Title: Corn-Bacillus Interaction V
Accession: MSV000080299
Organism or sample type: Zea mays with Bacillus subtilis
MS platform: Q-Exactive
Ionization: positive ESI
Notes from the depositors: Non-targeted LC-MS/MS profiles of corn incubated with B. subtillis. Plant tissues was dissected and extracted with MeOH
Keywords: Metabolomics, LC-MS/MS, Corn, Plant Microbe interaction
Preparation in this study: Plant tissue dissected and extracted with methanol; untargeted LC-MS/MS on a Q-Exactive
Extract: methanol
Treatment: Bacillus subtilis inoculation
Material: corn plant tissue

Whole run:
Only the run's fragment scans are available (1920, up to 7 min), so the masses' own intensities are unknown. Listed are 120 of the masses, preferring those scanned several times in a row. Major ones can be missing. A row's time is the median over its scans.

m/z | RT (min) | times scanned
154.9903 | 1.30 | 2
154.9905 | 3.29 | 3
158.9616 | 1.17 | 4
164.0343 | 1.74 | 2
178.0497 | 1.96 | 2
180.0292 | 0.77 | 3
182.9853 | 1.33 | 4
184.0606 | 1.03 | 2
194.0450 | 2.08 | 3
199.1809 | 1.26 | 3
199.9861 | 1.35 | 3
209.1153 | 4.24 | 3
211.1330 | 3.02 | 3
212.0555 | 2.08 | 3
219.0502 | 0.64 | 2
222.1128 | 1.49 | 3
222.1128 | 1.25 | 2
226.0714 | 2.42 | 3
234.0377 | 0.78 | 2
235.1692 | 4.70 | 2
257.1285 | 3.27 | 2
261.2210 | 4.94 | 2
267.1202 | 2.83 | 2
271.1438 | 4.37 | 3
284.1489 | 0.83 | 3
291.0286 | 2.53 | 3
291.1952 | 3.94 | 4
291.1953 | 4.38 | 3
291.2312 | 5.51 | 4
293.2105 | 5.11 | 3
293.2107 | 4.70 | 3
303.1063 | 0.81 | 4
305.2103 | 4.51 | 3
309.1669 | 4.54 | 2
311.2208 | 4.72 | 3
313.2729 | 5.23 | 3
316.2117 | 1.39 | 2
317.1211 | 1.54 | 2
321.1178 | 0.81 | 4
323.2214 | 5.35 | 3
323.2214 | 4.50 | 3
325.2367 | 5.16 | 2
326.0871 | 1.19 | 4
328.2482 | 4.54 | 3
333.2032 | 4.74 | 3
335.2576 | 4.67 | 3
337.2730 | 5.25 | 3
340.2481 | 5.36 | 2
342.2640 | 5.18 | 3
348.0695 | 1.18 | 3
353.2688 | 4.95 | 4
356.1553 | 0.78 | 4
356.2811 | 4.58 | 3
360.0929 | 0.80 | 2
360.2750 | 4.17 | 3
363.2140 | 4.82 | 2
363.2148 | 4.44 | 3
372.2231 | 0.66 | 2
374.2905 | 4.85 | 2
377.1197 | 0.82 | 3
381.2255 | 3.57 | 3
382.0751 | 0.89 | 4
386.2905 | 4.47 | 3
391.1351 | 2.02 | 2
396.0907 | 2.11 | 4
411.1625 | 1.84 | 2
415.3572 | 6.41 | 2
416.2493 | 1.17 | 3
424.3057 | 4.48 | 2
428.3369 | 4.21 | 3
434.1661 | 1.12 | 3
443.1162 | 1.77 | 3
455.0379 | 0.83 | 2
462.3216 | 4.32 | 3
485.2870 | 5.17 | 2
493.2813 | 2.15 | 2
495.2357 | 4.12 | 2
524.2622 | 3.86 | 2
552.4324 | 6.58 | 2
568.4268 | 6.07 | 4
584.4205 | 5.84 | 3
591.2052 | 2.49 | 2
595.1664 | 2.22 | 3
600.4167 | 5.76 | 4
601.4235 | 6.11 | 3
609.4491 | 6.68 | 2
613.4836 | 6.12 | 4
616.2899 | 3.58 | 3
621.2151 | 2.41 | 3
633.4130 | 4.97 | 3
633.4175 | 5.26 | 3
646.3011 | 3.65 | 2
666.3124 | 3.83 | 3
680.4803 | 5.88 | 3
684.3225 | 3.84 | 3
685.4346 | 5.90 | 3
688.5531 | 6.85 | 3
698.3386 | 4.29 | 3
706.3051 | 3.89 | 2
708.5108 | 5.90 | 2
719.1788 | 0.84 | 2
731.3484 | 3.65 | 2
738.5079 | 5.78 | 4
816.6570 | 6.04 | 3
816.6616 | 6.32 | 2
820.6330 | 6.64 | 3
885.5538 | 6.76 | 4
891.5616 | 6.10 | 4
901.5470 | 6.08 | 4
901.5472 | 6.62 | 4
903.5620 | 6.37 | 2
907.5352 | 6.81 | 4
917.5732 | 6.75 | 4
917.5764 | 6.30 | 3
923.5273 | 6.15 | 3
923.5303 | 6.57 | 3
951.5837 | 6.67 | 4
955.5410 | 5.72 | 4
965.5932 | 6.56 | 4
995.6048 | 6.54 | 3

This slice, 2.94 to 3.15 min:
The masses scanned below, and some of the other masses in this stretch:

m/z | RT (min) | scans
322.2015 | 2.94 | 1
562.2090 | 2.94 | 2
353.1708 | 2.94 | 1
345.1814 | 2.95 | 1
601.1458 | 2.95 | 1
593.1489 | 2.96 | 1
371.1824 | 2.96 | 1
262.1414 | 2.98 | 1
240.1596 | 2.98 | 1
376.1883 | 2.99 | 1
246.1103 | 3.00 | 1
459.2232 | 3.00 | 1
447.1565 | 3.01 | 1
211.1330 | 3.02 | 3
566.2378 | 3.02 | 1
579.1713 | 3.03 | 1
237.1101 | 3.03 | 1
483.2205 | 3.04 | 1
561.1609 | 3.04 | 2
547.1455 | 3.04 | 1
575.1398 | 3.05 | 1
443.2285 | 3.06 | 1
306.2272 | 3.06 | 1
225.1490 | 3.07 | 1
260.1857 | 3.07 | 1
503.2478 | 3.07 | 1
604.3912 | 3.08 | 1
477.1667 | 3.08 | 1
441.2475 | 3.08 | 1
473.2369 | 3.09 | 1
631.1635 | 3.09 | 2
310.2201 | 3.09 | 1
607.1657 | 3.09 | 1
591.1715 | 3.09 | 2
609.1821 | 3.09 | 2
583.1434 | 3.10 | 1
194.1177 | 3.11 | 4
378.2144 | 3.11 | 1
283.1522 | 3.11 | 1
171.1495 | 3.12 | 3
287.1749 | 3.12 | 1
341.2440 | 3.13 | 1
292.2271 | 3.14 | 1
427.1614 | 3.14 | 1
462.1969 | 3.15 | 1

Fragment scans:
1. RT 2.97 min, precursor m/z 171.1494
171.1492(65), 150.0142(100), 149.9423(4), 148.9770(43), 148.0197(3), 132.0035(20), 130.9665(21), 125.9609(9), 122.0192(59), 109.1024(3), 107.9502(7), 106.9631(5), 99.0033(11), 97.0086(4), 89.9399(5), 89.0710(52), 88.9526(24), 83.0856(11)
Best ion formula, uncertain: C9H19N2O+. This spectrum alone may not be enough to confirm it. Some main peaks are unassigned, so the spectrum may be mixed.

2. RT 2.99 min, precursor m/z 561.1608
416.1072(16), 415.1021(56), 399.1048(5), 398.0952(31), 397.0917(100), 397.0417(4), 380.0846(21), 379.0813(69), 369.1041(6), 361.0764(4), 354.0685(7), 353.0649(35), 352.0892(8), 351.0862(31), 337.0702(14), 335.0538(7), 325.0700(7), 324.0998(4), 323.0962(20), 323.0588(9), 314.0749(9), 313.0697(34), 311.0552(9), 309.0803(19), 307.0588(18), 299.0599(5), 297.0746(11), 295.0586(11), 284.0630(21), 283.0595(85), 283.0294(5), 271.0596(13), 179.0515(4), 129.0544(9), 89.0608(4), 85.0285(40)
cassiaoccidentalin A, CC1OC(c2c(O)cc3oc(-c4ccc(O)cc4)cc(=O)c3c2O)C(OC2OC(C)C(O)C(O)C2O)C(=O)C1O or a close isomer (C27H28O13, [M+H]+). (p = 0.92). Class: Flavonoids.
Peak formulas, by exact mass:
- m/z 415.1021 C21H19O9+
- m/z 397.0917 C21H17O8+
- m/z 397.0417 C16H13O12+
- m/z 379.0813 C21H15O7+
- m/z 369.1041 C13H21O12+
- m/z 361.0764 C14H17O11+
- m/z 353.0649 C19H13O7+
- m/z 351.0862 C20H15O6+
- m/z 337.0702 C19H13O6+
- m/z 335.0538 C19H11O6+
- m/z 325.0700 C18H13O6+
- m/z 323.0962 C12H19O10+
- m/z 323.0588 C11H15O11+
- m/z 313.0697 C17H13O6+
- m/z 311.0552 C17H11O6+
- m/z 309.0803 C11H17O10+
- m/z 307.0588 C18H11O5+
- m/z 299.0599 C9H15O11+
- m/z 297.0746 C17H13O5+
- m/z 295.0586 C17H11O5+
- m/z 283.0595 C16H11O5+
- m/z 283.0294 C8H11O11+
- m/z 271.0596 C15H11O5+
- m/z 129.0544 C6H9O3+
- m/z 89.0608 C4H9O2+
- m/z 85.0285 C4H5O2+
Structure candidates for C27H28O13 [M+H]+, most likely first:
- cassiaoccidentalin A, CC1OC(c2c(O)cc3oc(-c4ccc(O)cc4)cc(=O)c3c2O)C(OC2OC(C)C(O)C(O)C2O)C(=O)C1O: 17%
- CC1OC(c2c(O)cc(O)c3c(=O)cc(-c4ccc(O)cc4)oc23)C(OC2OC(C)C(O)C(O)C2O)C(=O)C1O: 4%
- something else: 79%

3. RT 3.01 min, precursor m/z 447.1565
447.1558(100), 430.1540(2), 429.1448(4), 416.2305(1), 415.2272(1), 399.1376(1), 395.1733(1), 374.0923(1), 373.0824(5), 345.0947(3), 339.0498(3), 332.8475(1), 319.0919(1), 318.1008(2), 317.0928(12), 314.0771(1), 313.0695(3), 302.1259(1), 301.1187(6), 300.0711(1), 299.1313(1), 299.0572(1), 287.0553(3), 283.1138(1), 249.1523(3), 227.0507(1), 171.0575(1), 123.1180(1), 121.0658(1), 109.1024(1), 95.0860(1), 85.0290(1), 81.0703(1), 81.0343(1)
Ion C20H28N2NaO6S+, likely [M+Na]+ of C20H28N2O6S; structure open. This scan alone may not settle the call. (p = 0.71).
Peak formulas, by exact mass:
- m/z 447.1558 C20H28N2NaO6S+ precursor
- m/z 430.1540 C20H27N2NaO5S+•
- m/z 429.1448 C20H26N2NaO5S+ loss of H2O
- m/z 373.0824 C16H18N2NaO5S+ loss of C4H10O
- m/z 318.1008 C13H20NO6S+
- m/z 317.0928 C14H18N2NaO3S+
- m/z 313.0695 C15H14NaO6+
- m/z 299.1313 C15H23O4S+
- m/z 287.0553 C10H16NaO6S+
- m/z 249.1523 C12H25O3S+
- m/z 227.0507 C12H12NaOS+
- m/z 121.0658 C8H9O+
- m/z 95.0860 C7H11+
- m/z 85.0290 C4H5O2+
- m/z 81.0703 C6H9+
- m/z 81.0343 C5H5O+

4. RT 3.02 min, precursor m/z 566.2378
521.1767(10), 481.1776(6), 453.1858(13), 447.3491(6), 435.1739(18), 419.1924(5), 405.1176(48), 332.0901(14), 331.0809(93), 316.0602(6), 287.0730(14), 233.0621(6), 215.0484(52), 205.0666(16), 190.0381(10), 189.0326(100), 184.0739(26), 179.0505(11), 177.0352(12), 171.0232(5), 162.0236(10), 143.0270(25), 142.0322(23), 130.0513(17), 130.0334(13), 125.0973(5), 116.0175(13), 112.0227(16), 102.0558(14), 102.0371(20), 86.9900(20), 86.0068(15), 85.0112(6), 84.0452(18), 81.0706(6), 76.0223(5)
Low-mass fragments fit 102.0558 C4H8NO2+, 84.0452 C4H6NO+, 81.0706 C6H9+. Often a marker: 84.0452 (glutamate or glutamine fragment); isomers are possible. No formula scored well. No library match.

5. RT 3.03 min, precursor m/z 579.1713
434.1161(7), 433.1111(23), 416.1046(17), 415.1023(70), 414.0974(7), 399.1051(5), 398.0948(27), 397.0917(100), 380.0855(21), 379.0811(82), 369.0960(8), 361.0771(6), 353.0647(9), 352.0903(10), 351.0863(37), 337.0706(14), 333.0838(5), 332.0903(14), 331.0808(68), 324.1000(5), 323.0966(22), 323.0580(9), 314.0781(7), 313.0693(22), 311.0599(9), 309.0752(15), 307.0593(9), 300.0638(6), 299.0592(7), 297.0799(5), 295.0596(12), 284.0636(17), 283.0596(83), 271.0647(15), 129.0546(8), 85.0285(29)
Tentatively isovitexin 2''-O-rhamnoside, CC1OC(OC2C(c3c(O)cc4oc(-c5ccc(O)cc5)cc(=O)c4c3O)OC(CO)C(O)C2O)C(O)C(O)C1O or a related isomer (C27H30O14, [M+H]+). (p = 0.70).
Peak formulas, by exact mass:
- m/z 433.1111 C21H21O10+
- m/z 415.1023 C21H19O9+
- m/z 399.1051 C21H19O8+
- m/z 397.0917 C21H17O8+
- m/z 369.0960 C20H17O7+
- m/z 361.0771 C14H17O11+
- m/z 353.0647 C19H13O7+
- m/z 351.0863 C20H15O6+
- m/z 337.0706 C19H13O6+
- m/z 332.0903 C17H16O7+•
- m/z 331.0808 C17H15O7+
- m/z 323.0966 C12H19O10+
- m/z 313.0693 C17H13O6+
- m/z 311.0599 C10H15O11+
- m/z 309.0752 C18H13O5+
- m/z 307.0593 C18H11O5+
- m/z 299.0592 C9H15O11+
- m/z 297.0799 C10H17O10+
- m/z 295.0596 C17H11O5+
- m/z 283.0596 C16H11O5+
- m/z 271.0647 C8H15O10+
- m/z 129.0546 C6H9O3+
- m/z 85.0285 C4H5O2+

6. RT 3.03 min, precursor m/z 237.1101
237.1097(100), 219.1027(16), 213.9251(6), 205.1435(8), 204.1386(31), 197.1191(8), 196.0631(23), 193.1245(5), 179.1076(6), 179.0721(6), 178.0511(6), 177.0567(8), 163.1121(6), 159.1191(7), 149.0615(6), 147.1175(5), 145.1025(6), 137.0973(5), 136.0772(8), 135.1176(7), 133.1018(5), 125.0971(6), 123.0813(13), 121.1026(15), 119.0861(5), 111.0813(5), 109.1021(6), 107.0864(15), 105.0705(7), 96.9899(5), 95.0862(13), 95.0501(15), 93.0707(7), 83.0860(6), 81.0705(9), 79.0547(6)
Composition C11H18NaO4+; not identified further. This ion alone may not settle the call.

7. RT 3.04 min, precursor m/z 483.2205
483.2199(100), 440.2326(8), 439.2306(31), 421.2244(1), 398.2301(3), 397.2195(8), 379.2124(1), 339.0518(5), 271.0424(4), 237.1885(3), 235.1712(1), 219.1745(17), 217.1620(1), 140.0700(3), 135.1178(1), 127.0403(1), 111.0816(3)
Best ion formula, uncertain: C22H36NaO10+. (p = 0.56).
Peak formulas, by exact mass:
- m/z 483.2199 C22H36NaO10+ precursor
- m/z 439.2306 C21H36NaO8+ loss of CO2
- m/z 397.2195 C19H34NaO7+ loss of C3H2O3
- m/z 271.0424 C9H12NaO8+
- m/z 219.1745 C15H23O+

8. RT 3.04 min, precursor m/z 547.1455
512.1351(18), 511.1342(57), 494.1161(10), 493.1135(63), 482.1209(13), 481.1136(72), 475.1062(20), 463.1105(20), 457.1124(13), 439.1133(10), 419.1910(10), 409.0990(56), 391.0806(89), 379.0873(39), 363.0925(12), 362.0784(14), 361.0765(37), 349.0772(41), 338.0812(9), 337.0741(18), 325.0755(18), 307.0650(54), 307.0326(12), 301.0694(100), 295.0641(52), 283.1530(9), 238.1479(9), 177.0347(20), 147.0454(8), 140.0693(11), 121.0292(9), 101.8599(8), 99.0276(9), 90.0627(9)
Ion C26H27O13+, likely [M+H]+ of C26H26O13; structure open. This scan alone may not settle the call. (p = 0.82).
Peak formulas, by exact mass:
- m/z 493.1135 C26H21O10+ loss of 3 H2O
- m/z 482.1209 C25H22O10+•
- m/z 481.1136 C25H21O10+
- m/z 457.1124 C23H21O10+ loss of C3H6O3
- m/z 409.0990 C15H21O13+
- m/z 379.0873 C14H19O12+
- m/z 363.0925 C14H19O11+
- m/z 361.0765 C14H17O11+
- m/z 349.0772 C13H17O11+
- m/z 325.0755 C11H17O11+
- m/z 307.0650 C11H15O10+
- m/z 301.0694 C16H13O6+
- m/z 295.0641 C10H15O10+
- m/z 121.0292 C7H5O2+
Structure candidates for C26H28O14 [M+H-H2O]+, most likely first:
- Schaftoside, O=c1cc(-c2ccc(O)cc2)oc2c(C3OCC(O)C(O)C3O)c(O)c(C3OC(CO)C(O)C(O)C3O)c(O)c12: 7%
- Isoschaftoside, O=c1cc(-c2ccc(O)cc2)oc2c(C3OC(CO)C(O)C(O)C3O)c(O)c(C3OCC(O)C(O)C3O)c(O)c12: 4%
- something else: 89%

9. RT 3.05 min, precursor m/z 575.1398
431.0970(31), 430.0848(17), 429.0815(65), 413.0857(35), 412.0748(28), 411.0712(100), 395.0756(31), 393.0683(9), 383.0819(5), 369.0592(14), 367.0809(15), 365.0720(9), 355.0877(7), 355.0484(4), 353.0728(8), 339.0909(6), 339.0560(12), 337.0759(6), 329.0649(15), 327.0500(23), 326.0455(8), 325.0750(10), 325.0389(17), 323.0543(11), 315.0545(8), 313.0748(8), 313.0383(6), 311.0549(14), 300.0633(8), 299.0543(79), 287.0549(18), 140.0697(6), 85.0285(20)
Ion C27H27O14+, likely [M+H]+ of C27H26O14; structure open. (p = 0.85). Class: Flavonoids.
Peak formulas, by exact mass:
- m/z 431.0970 C21H19O10+
- m/z 429.0815 C21H17O10+
- m/z 413.0857 C21H17O9+
- m/z 411.0712 C21H15O9+
- m/z 395.0756 C21H15O8+
- m/z 393.0683 C14H17O13+
- m/z 383.0819 C13H19O13+
- m/z 369.0592 C19H13O8+
- m/z 367.0809 C20H15O7+
- m/z 365.0720 C13H17O12+
- m/z 355.0877 C12H19O12+
- m/z 355.0484 C11H15O13+
- m/z 353.0728 C12H17O12+
- m/z 339.0909 C12H19O11+
- m/z 339.0560 C11H15O12+
- m/z 337.0759 C12H17O11+
- m/z 329.0649 C17H13O7+
- m/z 327.0500 C17H11O7+
- m/z 325.0750 C11H17O11+
- m/z 325.0389 C10H13O12+
- m/z 323.0543 C18H11O6+
- m/z 315.0545 C9H15O12+
- m/z 313.0748 C10H17O11+
- m/z 313.0383 C9H13O12+
- m/z 311.0549 C17H11O6+
- m/z 299.0543 C16H11O6+
- m/z 287.0549 C15H11O6+
- m/z 85.0285 C4H5O2+

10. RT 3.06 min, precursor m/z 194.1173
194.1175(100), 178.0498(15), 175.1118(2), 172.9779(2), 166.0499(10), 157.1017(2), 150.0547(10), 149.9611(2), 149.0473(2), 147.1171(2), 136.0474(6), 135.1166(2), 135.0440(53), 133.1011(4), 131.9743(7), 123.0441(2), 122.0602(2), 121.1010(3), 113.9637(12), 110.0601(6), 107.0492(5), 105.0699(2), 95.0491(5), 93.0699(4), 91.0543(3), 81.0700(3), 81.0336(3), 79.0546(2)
Ion C11H16NO2+, likely [M+H]+ of C11H15NO2; structure open. (p = 0.71).
Peak formulas, by exact mass:
- m/z 194.1175 C11H16NO2+ precursor
- m/z 150.0547 C8H8NO2+ loss of C3H8
- m/z 135.0440 C8H7O2+ loss of C3H9N
- m/z 133.1011 C10H13+ loss of CH3NO2
- m/z 110.0601 C6H8NO+ loss of C5H8O
- m/z 107.0492 C7H7O+ loss of C4H9NO
- m/z 95.0491 C6H7O+ loss of C5H9NO
- m/z 93.0699 C7H9+
- m/z 91.0543 C7H7+
- m/z 81.0700 C6H9+
- m/z 81.0336 C5H5O+

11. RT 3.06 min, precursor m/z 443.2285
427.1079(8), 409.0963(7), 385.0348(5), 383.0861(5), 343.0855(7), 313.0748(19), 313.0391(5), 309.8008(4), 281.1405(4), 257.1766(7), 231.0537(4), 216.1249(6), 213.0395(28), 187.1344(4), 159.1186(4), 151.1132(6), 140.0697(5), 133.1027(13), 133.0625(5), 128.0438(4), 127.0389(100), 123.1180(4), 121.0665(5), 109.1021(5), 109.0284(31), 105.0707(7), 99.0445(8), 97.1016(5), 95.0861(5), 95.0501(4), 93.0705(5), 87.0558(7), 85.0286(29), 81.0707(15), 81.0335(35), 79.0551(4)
Composition C22H35O9+; not identified further. (p = 0.95).
Peak formulas, by exact mass:
- m/z 213.0395 C9H9O6+
- m/z 127.0389 C6H7O3+
- m/z 109.1021 C8H13+
- m/z 109.0284 C6H5O2+
- m/z 105.0707 C8H9+
- m/z 99.0445 C5H7O2+
- m/z 97.1016 C7H13+
- m/z 95.0861 C7H11+
- m/z 95.0501 C6H7O+
- m/z 93.0705 C7H9+
- m/z 85.0286 C4H5O2+
- m/z 81.0707 C6H9+
- m/z 81.0335 C5H5O+
- m/z 79.0551 C6H7+

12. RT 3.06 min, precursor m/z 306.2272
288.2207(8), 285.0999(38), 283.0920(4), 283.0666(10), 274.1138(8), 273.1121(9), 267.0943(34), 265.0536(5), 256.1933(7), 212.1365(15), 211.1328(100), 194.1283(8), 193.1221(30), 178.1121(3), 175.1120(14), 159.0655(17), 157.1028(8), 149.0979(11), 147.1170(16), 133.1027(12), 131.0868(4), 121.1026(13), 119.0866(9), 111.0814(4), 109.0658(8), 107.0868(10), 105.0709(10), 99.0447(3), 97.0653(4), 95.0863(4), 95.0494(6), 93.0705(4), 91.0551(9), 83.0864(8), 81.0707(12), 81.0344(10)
Low-mass fragments fit 105.0709 C8H9+, 95.0494 C6H7O+, 91.0551 C7H7+, 83.0864 C6H11+, 81.0707 C6H9+, 81.0344 C5H5O+. No formula scored well. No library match.

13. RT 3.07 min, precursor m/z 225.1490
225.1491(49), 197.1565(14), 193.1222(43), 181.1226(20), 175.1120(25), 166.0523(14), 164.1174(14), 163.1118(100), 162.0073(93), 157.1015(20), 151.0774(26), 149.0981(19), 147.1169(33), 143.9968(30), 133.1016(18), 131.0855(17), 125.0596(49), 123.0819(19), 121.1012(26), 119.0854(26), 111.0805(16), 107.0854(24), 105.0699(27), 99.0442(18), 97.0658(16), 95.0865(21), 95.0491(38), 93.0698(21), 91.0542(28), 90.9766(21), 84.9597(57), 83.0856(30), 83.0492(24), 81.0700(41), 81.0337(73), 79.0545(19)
Ion C13H21O3+, likely [M+H]+ of C13H20O3; structure open. (p = 0.77).
Peak formulas, by exact mass:
- m/z 225.1491 C13H21O3+ precursor
- m/z 193.1222 C12H17O2+ loss of CH4O
- m/z 181.1226 C11H17O2+ loss of C2H4O
- m/z 175.1120 C12H15O+
- m/z 163.1118 C11H15O+ loss of C2H6O2
- m/z 157.1015 C12H13+
- m/z 147.1169 C11H15+ loss of C2H6O3
- m/z 133.1016 C10H13+ loss of C3H8O3
- m/z 131.0855 C10H11+
- m/z 125.0596 C7H9O2+
- m/z 119.0854 C9H11+
- m/z 111.0805 C7H11O+
- m/z 107.0854 C8H11+
- m/z 105.0699 C8H9+
- m/z 99.0442 C5H7O2+
- m/z 97.0658 C6H9O+
- m/z 95.0865 C7H11+
- m/z 95.0491 C6H7O+
- m/z 93.0698 C7H9+
- m/z 91.0542 C7H7+
- m/z 83.0856 C6H11+
- m/z 83.0492 C5H7O+
- m/z 81.0700 C6H9+
- m/z 81.0337 C5H5O+
- m/z 79.0545 C6H7+

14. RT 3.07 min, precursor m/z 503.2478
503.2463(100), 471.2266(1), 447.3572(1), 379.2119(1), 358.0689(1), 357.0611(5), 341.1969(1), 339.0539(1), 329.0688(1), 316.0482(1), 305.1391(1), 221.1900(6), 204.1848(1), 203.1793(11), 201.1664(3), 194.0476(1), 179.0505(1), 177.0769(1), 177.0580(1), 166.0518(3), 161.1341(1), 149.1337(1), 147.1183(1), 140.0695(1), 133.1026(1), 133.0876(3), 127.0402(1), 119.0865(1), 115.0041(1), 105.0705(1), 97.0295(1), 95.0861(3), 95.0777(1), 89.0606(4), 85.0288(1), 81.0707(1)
Best ion formula, uncertain: C24H39O11+. (p = 0.59).
Peak formulas, by exact mass:
- m/z 503.2463 C24H39O11+ precursor
- m/z 379.2119 C21H31O6+
- m/z 341.1969 C18H29O6+
- m/z 221.1900 C15H25O+
- m/z 203.1793 C15H23+
- m/z 177.0769 C7H13O5+
- m/z 119.0865 C9H11+
- m/z 105.0705 C8H9+
- m/z 97.0295 C5H5O2+
- m/z 95.0861 C7H11+
- m/z 89.0606 C4H9O2+
- m/z 85.0288 C4H5O2+
- m/z 81.0707 C6H9+

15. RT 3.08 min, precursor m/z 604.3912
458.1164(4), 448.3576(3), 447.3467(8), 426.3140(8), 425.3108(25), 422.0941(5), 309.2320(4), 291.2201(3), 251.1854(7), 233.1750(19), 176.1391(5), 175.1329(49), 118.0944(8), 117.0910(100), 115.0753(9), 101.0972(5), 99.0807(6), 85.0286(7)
Ion C27H58NO13+, likely [M+NH4]+ of C27H54O13; structure open. (p = 0.82).
Peak formulas, by exact mass:
- m/z 425.3108 C21H45O8+
- m/z 251.1854 C12H27O5+
- m/z 233.1750 C12H25O4+
- m/z 175.1329 C9H19O3+
- m/z 117.0910 C6H13O2+
- m/z 115.0753 C6H11O2+
- m/z 101.0972 C6H13O+
- m/z 99.0807 C6H11O+
- m/z 85.0286 C4H5O2+
Structure candidates for C27H54O13 [M+NH4]+, most likely first:
- CC(O)COC(C)COC(C)COC(C)COC(C)COC(C)COC(C)COC1OC(CO)C(O)C(O)C1O (in silico): 14%
- CC(CO)OCC(C)OCC(C)OCC(C)OCC(C)OCC(C)OCC(C)OC1OC(CO)C(O)C(O)C1O (in silico): 4%
- something else: 82%

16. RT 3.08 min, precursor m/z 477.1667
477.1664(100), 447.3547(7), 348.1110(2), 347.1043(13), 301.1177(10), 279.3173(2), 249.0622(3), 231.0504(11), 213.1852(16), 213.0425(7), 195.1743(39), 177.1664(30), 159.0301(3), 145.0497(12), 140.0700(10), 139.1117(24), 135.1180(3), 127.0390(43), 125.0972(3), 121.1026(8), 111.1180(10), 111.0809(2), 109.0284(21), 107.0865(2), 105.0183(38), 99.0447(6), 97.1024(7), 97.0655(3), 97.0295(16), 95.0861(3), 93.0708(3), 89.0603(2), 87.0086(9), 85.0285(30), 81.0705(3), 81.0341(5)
Low-mass fragments fit 125.0972 C8H13O+, 105.0183 C3H5O4+, 99.0447 C5H7O2+, 97.0655 C6H9O+, 97.0295 C5H5O2+, 95.0861 C7H11+, 93.0708 C7H9+, 89.0603 C4H9O2+, 87.0086 C3H3O3+, 85.0285 C4H5O2+, 81.0705 C6H9+, 81.0341 C5H5O+. No formula scored well. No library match.

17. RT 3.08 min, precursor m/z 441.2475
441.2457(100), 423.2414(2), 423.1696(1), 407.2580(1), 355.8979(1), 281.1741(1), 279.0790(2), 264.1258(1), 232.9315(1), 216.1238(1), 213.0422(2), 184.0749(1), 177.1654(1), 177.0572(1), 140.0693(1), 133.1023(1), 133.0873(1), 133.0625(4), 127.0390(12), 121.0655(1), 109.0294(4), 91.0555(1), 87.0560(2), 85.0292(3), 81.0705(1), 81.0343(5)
Low-mass fragments fit 121.0655 C8H9O+, 109.0294 C6H5O2+, 87.0560 C3H7N2O+, 85.0292 C4H5O2+, 81.0705 C6H9+, 81.0343 C5H5O+. No formula scored well. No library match.

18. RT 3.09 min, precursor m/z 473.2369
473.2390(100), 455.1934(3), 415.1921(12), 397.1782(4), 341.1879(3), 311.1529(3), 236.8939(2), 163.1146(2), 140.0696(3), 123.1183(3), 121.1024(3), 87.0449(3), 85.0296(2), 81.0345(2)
Best ion formula, uncertain: C21H38NaO10+. This ion alone may not settle the call.

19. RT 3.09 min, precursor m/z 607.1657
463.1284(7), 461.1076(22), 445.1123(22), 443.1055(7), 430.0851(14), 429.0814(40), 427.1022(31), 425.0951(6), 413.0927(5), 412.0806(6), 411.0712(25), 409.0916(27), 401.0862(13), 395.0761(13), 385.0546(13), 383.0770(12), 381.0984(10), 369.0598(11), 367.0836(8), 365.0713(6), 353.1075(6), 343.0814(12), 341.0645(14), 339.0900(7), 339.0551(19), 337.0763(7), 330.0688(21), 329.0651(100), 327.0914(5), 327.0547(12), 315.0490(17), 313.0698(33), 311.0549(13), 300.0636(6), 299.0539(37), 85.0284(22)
Ion C28H31O15+, likely [M+H]+ of C28H30O15; structure open. (p = 0.85).
Peak formulas, by exact mass:
- m/z 461.1076 C22H21O11+
- m/z 445.1123 C22H21O10+
- m/z 443.1055 C15H23O15+
- m/z 429.0814 C21H17O10+
- m/z 427.1022 C22H19O9+
- m/z 425.0951 C15H21O14+
- m/z 413.0927 C14H21O14+
- m/z 411.0712 C21H15O9+
- m/z 409.0916 C22H17O8+
- m/z 401.0862 C20H17O9+
- m/z 395.0761 C21H15O8+
- m/z 385.0546 C19H13O9+
- m/z 383.0770 C20H15O8+
- m/z 381.0984 C21H17O7+
- m/z 369.0598 C19H13O8+
- m/z 367.0836 C20H15O7+
- m/z 365.0713 C13H17O12+
- m/z 353.1075 C13H21O11+
- m/z 343.0814 C18H15O7+
- m/z 341.0645 C18H13O7+
- m/z 339.0900 C12H19O11+
- m/z 339.0551 C11H15O12+
- m/z 337.0763 C12H17O11+
- m/z 329.0651 C17H13O7+
- m/z 327.0914 C11H19O11+
- m/z 327.0547 C10H15O12+
- m/z 315.0490 C16H11O7+
- m/z 313.0698 C17H13O6+
- m/z 311.0549 C17H11O6+
- m/z 299.0539 C16H11O6+
- m/z 85.0284 C4H5O2+

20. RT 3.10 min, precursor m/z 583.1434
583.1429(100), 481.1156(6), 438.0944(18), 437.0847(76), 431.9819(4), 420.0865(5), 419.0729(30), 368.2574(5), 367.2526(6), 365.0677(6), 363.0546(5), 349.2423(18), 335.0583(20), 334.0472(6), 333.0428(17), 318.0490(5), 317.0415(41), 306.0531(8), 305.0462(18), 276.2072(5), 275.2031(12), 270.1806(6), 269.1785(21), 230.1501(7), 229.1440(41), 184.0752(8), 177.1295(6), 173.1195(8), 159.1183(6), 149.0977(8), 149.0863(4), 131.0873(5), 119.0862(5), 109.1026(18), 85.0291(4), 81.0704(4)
Appears at about the same time as scan 2, and the two masses fit one molecule, C27H28O13, as [M+H]+ there and [M+Na]+ here. So this ion is probably C27H28NaO13+.
Peak formulas, by exact mass:
- m/z 583.1429 C27H28NaO13+ precursor
- m/z 481.1156 C25H21O10+
- m/z 437.0847 C21H18NaO9+
- m/z 419.0729 C21H16NaO8+
- m/z 335.0583 C10H16NaO11+
- m/z 333.0428 C10H14NaO11+
- m/z 317.0415 C17H10NaO5+
- m/z 306.0531 C18H10O5+•
- m/z 229.1440 C12H21O4+
- m/z 119.0862 C9H11+
- m/z 85.0291 C4H5O2+
- m/z 81.0704 C6H9+
Structure candidates for C27H28O13 [M+Na]+, most likely first:
- Apimaysin, CC1OC(c2c(O)cc3oc(-c4ccc(O)cc4)cc(=O)c3c2O)C(OC2OC(C)C(O)C(O)C2O)C(O)C1=O: 7%
- CC1OC(c2c(O)cc(O)c3c(=O)cc(-c4ccc(O)cc4)oc23)C(OC2OC(C)C(O)C(O)C2O)C(O)C1=O (in silico): 3%
- something else: 90%

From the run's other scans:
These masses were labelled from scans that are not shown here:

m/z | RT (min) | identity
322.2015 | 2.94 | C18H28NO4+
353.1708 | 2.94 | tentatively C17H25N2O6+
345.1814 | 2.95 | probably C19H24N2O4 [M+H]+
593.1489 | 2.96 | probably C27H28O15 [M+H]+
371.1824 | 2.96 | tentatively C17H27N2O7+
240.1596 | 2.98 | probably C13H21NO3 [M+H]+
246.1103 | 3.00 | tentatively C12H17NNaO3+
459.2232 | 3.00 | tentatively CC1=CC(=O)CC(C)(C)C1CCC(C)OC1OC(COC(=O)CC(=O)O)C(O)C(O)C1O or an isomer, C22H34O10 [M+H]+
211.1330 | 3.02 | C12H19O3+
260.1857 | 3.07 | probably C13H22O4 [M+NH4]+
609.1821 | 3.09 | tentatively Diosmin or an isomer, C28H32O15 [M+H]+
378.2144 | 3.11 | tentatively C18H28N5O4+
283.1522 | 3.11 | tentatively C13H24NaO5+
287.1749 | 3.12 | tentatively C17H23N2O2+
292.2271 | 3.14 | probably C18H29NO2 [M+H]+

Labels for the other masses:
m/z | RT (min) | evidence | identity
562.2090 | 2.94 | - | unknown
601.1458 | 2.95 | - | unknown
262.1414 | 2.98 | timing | probably [M+Na]+ of the molecule that gives 240.1596 (C13H21NO3)
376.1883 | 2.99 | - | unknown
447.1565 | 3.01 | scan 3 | probably C20H28N2O6S [M+Na]+
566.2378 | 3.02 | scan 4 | unknown
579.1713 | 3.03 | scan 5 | tentatively isovitexin 2''-O-rhamnoside or an isomer, C27H30O14 [M+H]+
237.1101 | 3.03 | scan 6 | probably C11H18NaO4+
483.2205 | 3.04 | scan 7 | tentatively C22H36NaO10+
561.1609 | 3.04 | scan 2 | cassiaoccidentalin A or an isomer, C27H28O13 [M+H]+
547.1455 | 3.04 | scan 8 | probably C26H26O13 [M+H]+
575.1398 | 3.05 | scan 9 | probably C27H26O14 [M+H]+
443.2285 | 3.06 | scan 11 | C22H35O9+
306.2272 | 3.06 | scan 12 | unknown
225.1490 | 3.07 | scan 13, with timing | probably [M+H-H2O]+ of the molecule that gives 260.1857 (C13H22O4)
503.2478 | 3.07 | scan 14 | tentatively C24H39O11+
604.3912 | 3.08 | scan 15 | probably C27H54O13 [M+NH4]+
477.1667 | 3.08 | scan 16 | unknown
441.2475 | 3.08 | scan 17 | unknown
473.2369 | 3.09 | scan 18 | tentatively C21H38NaO10+
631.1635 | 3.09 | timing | probably [M+Na]+ of the molecule that gives 609.1821 (tentatively Diosmin or an isomer)
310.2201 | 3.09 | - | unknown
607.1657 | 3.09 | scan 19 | probably C28H30O15 [M+H]+
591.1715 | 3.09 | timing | probably [M+H-H2O]+ of the molecule that gives 609.1821 (tentatively Diosmin or an isomer)
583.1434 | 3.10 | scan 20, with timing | probably [M+Na]+ of the molecule that gives 561.1609 (cassiaoccidentalin A or an isomer)
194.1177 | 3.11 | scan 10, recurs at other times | probably C11H15NO2 [M+H]+ (perhaps background, or a peak's tail)
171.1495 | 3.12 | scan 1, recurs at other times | tentatively C9H19N2O+ (the spectrum may be mixed) (perhaps background, or a peak's tail)
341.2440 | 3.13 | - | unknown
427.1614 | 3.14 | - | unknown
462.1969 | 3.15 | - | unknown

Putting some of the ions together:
- At 2.98 min, 2 masses probably come from one molecule, C13H21NO3: 240.1596 [M+H]+ and 262.1414 [M+Na]+.
- At 3.04 min, 2 masses probably come from one molecule, cassiaoccidentalin A or an isomer (C27H28O13): 561.1609 [M+H]+ and 583.1434 [M+Na]+.
- At 3.07 min, 2 masses probably come from one molecule, C13H22O4: 260.1857 [M+NH4]+ and 225.1490 [M+H-H2O]+.
- At 3.09 min, 3 masses probably come from one molecule, tentatively Diosmin or an isomer (C28H32O15): 609.1821 [M+H]+, 631.1635 [M+Na]+ and 591.1715 [M+H-H2O]+.